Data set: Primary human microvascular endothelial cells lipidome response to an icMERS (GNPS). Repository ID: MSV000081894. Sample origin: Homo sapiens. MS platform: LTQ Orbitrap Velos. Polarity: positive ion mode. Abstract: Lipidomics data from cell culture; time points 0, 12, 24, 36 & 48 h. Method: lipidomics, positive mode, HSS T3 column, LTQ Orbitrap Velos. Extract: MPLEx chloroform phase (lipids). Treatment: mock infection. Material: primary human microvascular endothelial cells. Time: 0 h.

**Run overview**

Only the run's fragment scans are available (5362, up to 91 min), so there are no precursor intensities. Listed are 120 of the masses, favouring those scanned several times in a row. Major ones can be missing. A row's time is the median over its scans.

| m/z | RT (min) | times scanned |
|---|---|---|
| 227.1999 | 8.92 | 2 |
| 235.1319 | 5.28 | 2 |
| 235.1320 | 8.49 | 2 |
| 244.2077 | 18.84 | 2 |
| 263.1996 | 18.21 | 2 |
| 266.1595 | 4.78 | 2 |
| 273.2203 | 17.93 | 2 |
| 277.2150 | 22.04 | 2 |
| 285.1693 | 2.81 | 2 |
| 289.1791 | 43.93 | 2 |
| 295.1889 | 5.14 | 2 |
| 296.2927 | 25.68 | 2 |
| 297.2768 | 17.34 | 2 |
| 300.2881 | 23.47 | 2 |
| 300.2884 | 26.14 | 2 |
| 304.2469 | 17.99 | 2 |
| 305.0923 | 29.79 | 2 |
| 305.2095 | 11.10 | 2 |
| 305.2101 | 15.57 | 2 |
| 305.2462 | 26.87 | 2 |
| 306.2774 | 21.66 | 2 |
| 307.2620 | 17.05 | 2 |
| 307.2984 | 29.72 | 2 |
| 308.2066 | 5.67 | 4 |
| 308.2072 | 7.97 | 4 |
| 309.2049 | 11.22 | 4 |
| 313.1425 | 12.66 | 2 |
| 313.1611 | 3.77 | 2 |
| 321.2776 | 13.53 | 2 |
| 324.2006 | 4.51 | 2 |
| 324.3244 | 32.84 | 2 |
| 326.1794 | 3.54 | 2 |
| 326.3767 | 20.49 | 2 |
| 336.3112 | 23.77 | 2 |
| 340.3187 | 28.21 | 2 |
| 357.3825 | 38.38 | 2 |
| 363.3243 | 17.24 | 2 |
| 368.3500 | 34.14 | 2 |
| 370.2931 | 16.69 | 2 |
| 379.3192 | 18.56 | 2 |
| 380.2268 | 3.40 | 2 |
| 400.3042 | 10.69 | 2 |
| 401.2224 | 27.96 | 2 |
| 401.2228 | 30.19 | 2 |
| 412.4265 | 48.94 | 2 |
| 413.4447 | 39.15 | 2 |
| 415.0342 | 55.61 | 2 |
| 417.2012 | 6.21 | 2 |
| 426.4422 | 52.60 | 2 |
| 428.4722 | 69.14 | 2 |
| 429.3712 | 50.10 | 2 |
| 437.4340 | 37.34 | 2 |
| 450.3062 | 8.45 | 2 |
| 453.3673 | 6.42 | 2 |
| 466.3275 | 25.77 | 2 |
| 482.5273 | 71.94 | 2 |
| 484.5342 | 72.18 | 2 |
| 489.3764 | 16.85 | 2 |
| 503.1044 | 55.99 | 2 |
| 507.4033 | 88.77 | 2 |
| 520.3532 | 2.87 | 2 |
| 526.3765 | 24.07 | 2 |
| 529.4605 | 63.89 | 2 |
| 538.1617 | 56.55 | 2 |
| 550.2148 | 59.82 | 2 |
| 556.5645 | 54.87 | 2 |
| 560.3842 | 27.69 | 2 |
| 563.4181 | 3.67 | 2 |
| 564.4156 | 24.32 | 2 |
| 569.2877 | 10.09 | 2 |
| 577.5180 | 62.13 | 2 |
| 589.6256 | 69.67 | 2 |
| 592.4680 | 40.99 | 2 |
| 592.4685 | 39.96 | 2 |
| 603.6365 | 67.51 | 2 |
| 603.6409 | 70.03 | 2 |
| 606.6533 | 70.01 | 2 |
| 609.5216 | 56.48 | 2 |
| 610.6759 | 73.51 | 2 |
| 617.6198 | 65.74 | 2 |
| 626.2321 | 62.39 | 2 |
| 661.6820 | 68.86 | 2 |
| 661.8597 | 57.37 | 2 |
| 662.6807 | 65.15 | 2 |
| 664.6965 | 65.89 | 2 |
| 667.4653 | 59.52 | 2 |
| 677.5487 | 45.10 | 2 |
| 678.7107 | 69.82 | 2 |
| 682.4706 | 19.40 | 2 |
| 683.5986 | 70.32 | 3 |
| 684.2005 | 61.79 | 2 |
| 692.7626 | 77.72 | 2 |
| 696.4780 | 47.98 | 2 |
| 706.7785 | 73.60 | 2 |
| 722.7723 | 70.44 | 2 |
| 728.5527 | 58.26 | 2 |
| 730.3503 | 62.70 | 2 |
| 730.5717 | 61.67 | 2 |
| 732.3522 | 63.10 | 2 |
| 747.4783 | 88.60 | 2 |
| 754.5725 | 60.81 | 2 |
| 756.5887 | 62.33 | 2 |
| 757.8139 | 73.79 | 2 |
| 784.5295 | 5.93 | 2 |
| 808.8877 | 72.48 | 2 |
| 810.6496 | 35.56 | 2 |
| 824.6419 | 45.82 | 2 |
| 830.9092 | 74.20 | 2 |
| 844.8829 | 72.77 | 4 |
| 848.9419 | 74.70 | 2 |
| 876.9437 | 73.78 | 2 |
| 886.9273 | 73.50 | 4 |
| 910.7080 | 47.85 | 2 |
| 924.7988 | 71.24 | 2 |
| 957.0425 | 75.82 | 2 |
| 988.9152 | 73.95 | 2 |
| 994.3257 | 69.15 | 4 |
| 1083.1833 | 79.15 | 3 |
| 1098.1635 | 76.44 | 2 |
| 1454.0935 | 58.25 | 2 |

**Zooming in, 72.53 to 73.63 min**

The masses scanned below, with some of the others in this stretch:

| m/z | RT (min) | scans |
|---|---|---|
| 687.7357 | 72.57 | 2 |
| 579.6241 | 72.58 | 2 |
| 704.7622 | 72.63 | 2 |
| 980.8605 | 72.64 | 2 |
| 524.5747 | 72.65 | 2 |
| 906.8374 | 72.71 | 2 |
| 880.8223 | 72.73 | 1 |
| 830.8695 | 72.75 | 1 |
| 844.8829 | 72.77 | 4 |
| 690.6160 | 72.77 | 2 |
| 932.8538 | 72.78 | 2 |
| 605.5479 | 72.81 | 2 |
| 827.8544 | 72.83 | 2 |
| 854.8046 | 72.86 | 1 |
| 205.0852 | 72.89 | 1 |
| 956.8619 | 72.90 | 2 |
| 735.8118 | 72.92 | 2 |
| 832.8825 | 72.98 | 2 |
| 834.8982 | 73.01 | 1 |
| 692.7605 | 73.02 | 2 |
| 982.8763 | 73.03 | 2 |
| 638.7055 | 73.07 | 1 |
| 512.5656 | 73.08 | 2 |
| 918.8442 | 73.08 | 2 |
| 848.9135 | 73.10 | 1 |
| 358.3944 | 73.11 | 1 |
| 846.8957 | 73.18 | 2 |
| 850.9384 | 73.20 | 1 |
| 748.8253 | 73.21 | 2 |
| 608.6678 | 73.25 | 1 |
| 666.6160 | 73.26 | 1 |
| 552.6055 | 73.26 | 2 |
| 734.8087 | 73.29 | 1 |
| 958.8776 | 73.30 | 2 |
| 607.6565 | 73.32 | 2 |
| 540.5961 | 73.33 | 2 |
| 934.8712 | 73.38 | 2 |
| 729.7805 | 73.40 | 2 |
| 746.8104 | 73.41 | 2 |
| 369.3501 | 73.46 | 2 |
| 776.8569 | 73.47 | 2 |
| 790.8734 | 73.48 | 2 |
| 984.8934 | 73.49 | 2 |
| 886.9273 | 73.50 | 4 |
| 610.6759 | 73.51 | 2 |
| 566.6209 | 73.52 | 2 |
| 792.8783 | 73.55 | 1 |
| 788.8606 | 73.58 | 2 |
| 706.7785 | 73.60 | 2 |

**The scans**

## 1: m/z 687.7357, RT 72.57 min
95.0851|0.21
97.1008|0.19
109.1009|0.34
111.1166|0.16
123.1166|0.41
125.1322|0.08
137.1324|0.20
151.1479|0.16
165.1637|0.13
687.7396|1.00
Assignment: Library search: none. Tentative formulas, best first: C48H95O+, score 0.74. Top candidate: [M+H]+ of C48H94O. If C48H95O+: assigned ions: 165.1637 C12H21+, 151.1479 C11H19+, 137.1324 C10H17+, 125.1322 C9H17+, 123.1166 C9H15+, 111.1166 C8H15+, 109.1009 C8H13+, 97.1008 C7H13+, 95.0851 C7H11+.

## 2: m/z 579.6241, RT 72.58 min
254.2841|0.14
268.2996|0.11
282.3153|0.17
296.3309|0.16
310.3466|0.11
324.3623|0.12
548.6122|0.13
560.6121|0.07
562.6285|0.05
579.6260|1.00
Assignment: Ion formula probably C39H80NO+. What was isolated is the M+1 isotope of that ion.

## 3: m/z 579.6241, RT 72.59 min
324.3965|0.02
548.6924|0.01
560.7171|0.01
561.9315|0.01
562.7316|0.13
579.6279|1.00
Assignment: Likely inorganic or metal-containing ion.

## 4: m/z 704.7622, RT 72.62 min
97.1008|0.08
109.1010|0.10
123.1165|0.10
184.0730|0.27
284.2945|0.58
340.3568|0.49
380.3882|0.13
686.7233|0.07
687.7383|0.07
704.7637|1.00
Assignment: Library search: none. No formula scored well. Precursor loses NH3 to 687.7383. Fragments with one fitting formula: 123.1165 C9H15+, 109.1010 C8H13+, 97.1008 C7H13+.

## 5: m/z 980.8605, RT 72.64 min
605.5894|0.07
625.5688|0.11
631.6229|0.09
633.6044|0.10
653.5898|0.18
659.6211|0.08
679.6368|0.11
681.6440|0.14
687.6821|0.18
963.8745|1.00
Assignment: Ion formula probably C63H114NO6+. Some main peaks are unassigned, so the spectrum may be mixed.

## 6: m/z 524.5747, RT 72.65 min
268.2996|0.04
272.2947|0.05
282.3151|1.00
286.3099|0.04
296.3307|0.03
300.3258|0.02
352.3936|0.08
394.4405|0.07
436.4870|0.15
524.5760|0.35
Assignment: Ion C35H74NO+, likely [M]+ of C35H74NO; structure open. Class: Organonitrogen compounds.
Peak formulas, by exact mass: 272.2947 = C17H38NO+ | 282.3151 = C19H40N+ | 286.3099 = C18H40NO+ | 352.3936 = C24H50N+ | 394.4405 = C27H56N+ | 436.4870 = C30H62N+ | 524.5760 = C35H74NO+ precursor

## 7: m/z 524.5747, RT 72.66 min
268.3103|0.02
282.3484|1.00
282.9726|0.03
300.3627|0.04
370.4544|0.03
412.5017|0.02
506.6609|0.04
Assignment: Ion formula C35H74NO+; adduct and structure open. A better scan would help confirm this. Some main peaks are unassigned, so the spectrum may be mixed.

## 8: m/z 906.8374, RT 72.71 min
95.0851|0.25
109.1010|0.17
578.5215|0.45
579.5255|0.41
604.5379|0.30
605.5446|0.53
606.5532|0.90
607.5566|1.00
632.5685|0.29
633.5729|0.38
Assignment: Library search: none. No formula scored well. Fragments with one fitting formula: 109.1010 C8H13+, 95.0851 C7H11+.

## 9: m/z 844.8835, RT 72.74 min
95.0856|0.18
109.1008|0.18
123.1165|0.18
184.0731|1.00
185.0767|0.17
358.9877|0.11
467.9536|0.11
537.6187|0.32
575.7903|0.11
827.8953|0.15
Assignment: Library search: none. No formula scored well. Fragments with one fitting formula: 123.1165 C9H15+, 109.1008 C8H13+, 95.0856 C7H11+.

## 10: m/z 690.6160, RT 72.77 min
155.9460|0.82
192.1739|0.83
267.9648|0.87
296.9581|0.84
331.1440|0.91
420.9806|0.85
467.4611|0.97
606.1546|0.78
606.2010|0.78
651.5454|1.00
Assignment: Ion formula probably C47H80NO2+.

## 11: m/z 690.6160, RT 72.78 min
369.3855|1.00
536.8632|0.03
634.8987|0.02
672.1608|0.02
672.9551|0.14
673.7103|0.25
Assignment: Ion formula probably C47H80NO2+. A better scan would help confirm this. Some main peaks are unassigned, so the spectrum may be mixed.

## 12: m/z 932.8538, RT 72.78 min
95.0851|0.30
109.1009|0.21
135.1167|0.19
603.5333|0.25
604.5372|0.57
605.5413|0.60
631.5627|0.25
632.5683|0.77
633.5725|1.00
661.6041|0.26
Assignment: Ion formula probably C59H112NO6+. What was isolated is the M+2 isotope of that ion.

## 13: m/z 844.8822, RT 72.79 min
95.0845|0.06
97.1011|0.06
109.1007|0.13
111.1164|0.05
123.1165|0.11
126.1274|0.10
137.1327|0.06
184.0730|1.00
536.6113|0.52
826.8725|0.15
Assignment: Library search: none. No formula scored well. Precursor loses H2O to 826.8725. Fragments with one fitting formula: 137.1327 C10H17+, 126.1274 C8H16N+, 123.1165 C9H15+, 111.1164 C8H15+, 109.1007 C8H13+, 97.1011 C7H13+, 95.0845 C7H11+.

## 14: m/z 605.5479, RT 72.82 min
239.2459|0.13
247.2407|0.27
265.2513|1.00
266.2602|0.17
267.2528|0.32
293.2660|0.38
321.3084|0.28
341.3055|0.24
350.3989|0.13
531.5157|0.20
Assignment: Ion formula C39H73O4+; adduct and structure open.

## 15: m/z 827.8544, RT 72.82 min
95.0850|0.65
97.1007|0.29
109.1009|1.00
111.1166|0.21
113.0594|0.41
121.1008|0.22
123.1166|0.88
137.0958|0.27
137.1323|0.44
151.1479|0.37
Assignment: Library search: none. No formula scored well. Fragments with one fitting formula: 151.1479 C11H19+, 137.1323 C10H17+, 123.1166 C9H15+, 121.1008 C9H13+, 111.1166 C8H15+, 109.1009 C8H13+, 97.1007 C7H13+, 95.0850 C7H11+.

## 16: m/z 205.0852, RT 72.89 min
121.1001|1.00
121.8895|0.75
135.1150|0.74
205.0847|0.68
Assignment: Ion formula probably C12H13O3+.

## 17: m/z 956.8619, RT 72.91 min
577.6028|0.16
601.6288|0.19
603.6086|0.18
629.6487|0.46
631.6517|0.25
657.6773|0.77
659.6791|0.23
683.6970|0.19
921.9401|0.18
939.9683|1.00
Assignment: Ion formula probably C61H114NO6+.

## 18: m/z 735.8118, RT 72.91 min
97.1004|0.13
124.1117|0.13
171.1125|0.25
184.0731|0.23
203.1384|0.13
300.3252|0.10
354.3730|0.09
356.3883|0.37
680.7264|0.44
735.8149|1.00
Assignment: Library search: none. No formula scored well. Fragments with one fitting formula: 124.1117 C8H14N+, 97.1004 C7H13+.

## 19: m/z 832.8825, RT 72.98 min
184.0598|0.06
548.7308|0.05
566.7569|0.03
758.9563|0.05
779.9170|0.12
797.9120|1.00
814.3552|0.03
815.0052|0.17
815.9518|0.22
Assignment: Ion formula probably C56H114NO2+. A better scan would help confirm this. Some main peaks are unassigned, so the spectrum may be mixed.

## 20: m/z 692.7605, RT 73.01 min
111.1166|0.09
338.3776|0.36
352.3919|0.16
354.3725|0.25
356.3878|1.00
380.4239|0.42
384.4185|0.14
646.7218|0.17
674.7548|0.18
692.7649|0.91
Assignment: Likely inorganic or metal-containing ion. A better scan would help confirm this.

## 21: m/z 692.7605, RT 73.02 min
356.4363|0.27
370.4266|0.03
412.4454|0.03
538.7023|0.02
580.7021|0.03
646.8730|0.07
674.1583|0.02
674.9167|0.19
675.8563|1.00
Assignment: Likely inorganic or metal-containing ion.

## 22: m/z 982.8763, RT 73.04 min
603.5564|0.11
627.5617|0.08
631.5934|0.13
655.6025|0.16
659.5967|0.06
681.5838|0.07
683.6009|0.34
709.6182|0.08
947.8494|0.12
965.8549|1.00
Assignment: Ion formula C63H116NO6+; adduct and structure open.
Peak formulas, by exact mass: 603.5564 = C36H75O6+ | 655.6025 = C44H79O3+ | 659.5967 = C43H79O4+ | 681.5838 = C45H77O4+ | 965.8549 = C63H113O6+

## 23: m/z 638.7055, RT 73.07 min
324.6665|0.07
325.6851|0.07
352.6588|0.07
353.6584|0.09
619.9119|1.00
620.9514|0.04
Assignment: Likely inorganic or metal-containing ion.

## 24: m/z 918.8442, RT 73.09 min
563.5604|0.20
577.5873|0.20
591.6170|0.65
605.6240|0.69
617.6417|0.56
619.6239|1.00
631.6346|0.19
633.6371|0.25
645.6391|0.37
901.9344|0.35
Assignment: Ion formula C58H112NO6+; adduct and structure open. Class: Glycerolipids. A better scan would help confirm this.
Peak formulas, by exact mass: 577.5873 = C39H77O2+ | 605.6240 = C41H81O2+ | 631.6346 = C43H83O2+

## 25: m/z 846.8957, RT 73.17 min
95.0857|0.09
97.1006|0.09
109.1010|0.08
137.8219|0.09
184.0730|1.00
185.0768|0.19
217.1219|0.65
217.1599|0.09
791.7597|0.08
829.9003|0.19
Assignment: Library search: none. No formula scored well. Fragments with one fitting formula: 109.1010 C8H13+, 97.1006 C7H13+, 95.0857 C7H11+.

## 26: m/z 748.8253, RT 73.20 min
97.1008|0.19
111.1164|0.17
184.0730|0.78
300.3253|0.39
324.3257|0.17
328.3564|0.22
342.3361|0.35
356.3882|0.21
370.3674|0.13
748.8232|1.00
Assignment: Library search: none. No formula scored well. Fragments with one fitting formula: 111.1164 C8H15+, 97.1008 C7H13+.

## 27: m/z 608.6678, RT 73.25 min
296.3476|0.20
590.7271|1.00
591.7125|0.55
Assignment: Ion formula probably C41H86NO+.

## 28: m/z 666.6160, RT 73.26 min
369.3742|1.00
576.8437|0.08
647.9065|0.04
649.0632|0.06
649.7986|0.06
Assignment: Ion formula C45H80NO2+; adduct and structure open. A better scan would help confirm this.

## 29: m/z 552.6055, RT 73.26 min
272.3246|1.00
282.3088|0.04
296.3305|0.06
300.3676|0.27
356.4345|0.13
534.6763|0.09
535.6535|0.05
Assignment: Ion formula probably C37H78NO+.

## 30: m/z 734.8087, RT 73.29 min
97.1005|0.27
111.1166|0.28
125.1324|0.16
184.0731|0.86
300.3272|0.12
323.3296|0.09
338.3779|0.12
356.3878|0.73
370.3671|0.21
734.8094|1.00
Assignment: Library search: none. No formula scored well. Fragments with one fitting formula: 125.1324 C9H17+, 111.1166 C8H15+, 97.1005 C7H13+.

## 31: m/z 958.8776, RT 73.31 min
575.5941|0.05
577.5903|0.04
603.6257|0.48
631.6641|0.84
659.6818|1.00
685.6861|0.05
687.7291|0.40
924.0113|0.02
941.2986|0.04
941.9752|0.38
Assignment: Ion formula probably C61H116NO6+.

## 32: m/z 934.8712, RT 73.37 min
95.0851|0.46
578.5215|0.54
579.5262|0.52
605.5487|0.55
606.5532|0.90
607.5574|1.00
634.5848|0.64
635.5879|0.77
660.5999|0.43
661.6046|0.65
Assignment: Ion formula probably C59H116NO6+. Class: Glycerolipids. A better scan would help confirm this.
Peak formulas, by exact mass: 95.0851 = C7H11+ | 605.5487 = C39H73O4+ | 660.5999 = C43H80O4+•

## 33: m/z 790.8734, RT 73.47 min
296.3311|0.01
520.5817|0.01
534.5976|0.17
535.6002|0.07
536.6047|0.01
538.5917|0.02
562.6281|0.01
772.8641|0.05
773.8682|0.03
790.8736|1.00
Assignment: Tentatively N,N-dioctadecyloctadecan-1-amine oxide, CCCCCCCCCCCCCCCCCC[N+]([O-])(CCCCCCCCCCCCCCCCCC)CCCCCCCCCCCCCCCCCC or a related isomer (C54H111NO, [M+H]+).
Peak formulas, by exact mass: 296.3311 = C20H42N+ | 520.5817 = C36H74N+ | 534.5976 = C37H76N+ | 538.5917 = C36H76NO+ | 562.6281 = C39H80N+ | 772.8641 = C54H110N+ | 790.8736 = C54H112NO+ precursor

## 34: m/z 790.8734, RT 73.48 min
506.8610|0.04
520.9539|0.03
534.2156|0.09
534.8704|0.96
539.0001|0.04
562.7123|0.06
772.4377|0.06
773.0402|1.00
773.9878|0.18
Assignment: Ion formula probably C54H112NO+. A better scan would help confirm this.

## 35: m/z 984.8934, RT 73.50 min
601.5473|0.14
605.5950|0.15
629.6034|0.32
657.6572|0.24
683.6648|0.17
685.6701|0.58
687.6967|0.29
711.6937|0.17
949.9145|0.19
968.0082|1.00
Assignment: Ion formula probably C63H118NO6+.

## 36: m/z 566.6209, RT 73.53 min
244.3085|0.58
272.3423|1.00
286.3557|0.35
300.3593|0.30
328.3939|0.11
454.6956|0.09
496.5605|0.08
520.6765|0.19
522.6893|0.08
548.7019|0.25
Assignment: Ion formula C38H80NO+; adduct and structure open. A better scan would help confirm this.

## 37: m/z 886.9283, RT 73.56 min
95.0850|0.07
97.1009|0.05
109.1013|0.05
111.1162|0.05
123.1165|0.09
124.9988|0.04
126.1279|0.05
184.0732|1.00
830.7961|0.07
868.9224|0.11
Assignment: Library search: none. No formula scored well. Precursor loses H2O to 868.9224. Fragments with one fitting formula: 123.1165 C9H15+, 111.1162 C8H15+, 109.1013 C8H13+, 95.0850 C7H11+.

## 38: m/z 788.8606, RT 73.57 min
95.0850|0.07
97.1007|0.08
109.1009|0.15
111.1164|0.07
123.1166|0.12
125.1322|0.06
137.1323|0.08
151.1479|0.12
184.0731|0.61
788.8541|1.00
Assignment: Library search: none. No formula scored well. Fragments with one fitting formula: 151.1479 C11H19+, 137.1323 C10H17+, 125.1322 C9H17+, 123.1166 C9H15+, 111.1164 C8H15+, 109.1009 C8H13+, 97.1007 C7H13+, 95.0850 C7H11+.

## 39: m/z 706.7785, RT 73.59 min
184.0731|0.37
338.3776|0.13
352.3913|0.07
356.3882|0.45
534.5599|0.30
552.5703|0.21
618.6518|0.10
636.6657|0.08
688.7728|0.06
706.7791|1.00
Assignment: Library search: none. No formula scored well.

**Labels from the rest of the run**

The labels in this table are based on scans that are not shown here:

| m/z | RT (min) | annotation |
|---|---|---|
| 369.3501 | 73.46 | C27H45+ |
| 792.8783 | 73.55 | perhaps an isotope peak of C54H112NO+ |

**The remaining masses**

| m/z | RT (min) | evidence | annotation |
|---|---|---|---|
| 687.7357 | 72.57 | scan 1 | unknown |
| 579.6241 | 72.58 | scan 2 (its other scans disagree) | perhaps an isotope peak of C39H80NO+ |
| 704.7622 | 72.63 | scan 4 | unknown |
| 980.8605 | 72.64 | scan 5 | tentatively C63H114NO6+ (the spectrum may be mixed) |
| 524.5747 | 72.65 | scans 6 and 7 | probably C35H74NO [M]+ |
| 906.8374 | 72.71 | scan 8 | unknown |
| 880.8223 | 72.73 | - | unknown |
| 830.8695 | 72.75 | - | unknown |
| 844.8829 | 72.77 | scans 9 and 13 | unknown |
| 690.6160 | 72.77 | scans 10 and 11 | tentatively C47H80NO2+ |
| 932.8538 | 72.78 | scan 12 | perhaps an isotope peak of C59H112NO6+ |
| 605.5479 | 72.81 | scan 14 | probably C39H73O4+ |
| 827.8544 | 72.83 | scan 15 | unknown |
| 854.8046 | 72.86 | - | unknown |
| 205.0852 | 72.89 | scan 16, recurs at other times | tentatively C12H13O3+ (perhaps background, or a peak's tail) |
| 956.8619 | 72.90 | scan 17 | tentatively C61H114NO6+ |
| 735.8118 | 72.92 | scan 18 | unknown |
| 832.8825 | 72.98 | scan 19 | tentatively C56H114NO2+ (the spectrum may be mixed) |
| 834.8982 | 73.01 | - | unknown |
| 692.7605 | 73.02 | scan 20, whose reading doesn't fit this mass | unknown |
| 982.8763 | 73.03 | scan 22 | C63H116NO6+ |
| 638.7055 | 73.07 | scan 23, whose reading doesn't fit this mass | unknown |
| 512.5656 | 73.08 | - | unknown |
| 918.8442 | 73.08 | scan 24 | probably C58H112NO6+ |
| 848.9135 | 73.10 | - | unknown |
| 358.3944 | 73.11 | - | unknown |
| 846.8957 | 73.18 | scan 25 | unknown |
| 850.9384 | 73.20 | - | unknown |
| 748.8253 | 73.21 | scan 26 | unknown |
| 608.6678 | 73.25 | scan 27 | tentatively C41H86NO+ |
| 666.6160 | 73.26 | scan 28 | probably C45H80NO2+ |
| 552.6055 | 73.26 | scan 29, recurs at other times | tentatively C37H78NO+ (perhaps background, or a peak's tail) |
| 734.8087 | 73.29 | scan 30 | unknown |
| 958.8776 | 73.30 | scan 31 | tentatively C61H116NO6+ |
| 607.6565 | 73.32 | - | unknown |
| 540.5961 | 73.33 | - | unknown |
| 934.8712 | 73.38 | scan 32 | tentatively C59H116NO6+ |
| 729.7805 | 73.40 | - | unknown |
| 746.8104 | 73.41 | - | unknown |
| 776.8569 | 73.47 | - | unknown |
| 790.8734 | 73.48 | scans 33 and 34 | tentatively N,N-dioctadecyloctadecan-1-amine oxide or an isomer, C54H111NO [M+H]+, usually a lab contaminant |
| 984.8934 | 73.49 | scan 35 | tentatively C63H118NO6+ |
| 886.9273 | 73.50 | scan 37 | unknown |
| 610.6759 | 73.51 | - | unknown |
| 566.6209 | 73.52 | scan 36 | probably C38H80NO+ |
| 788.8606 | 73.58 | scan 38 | unknown |
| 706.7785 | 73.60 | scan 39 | unknown |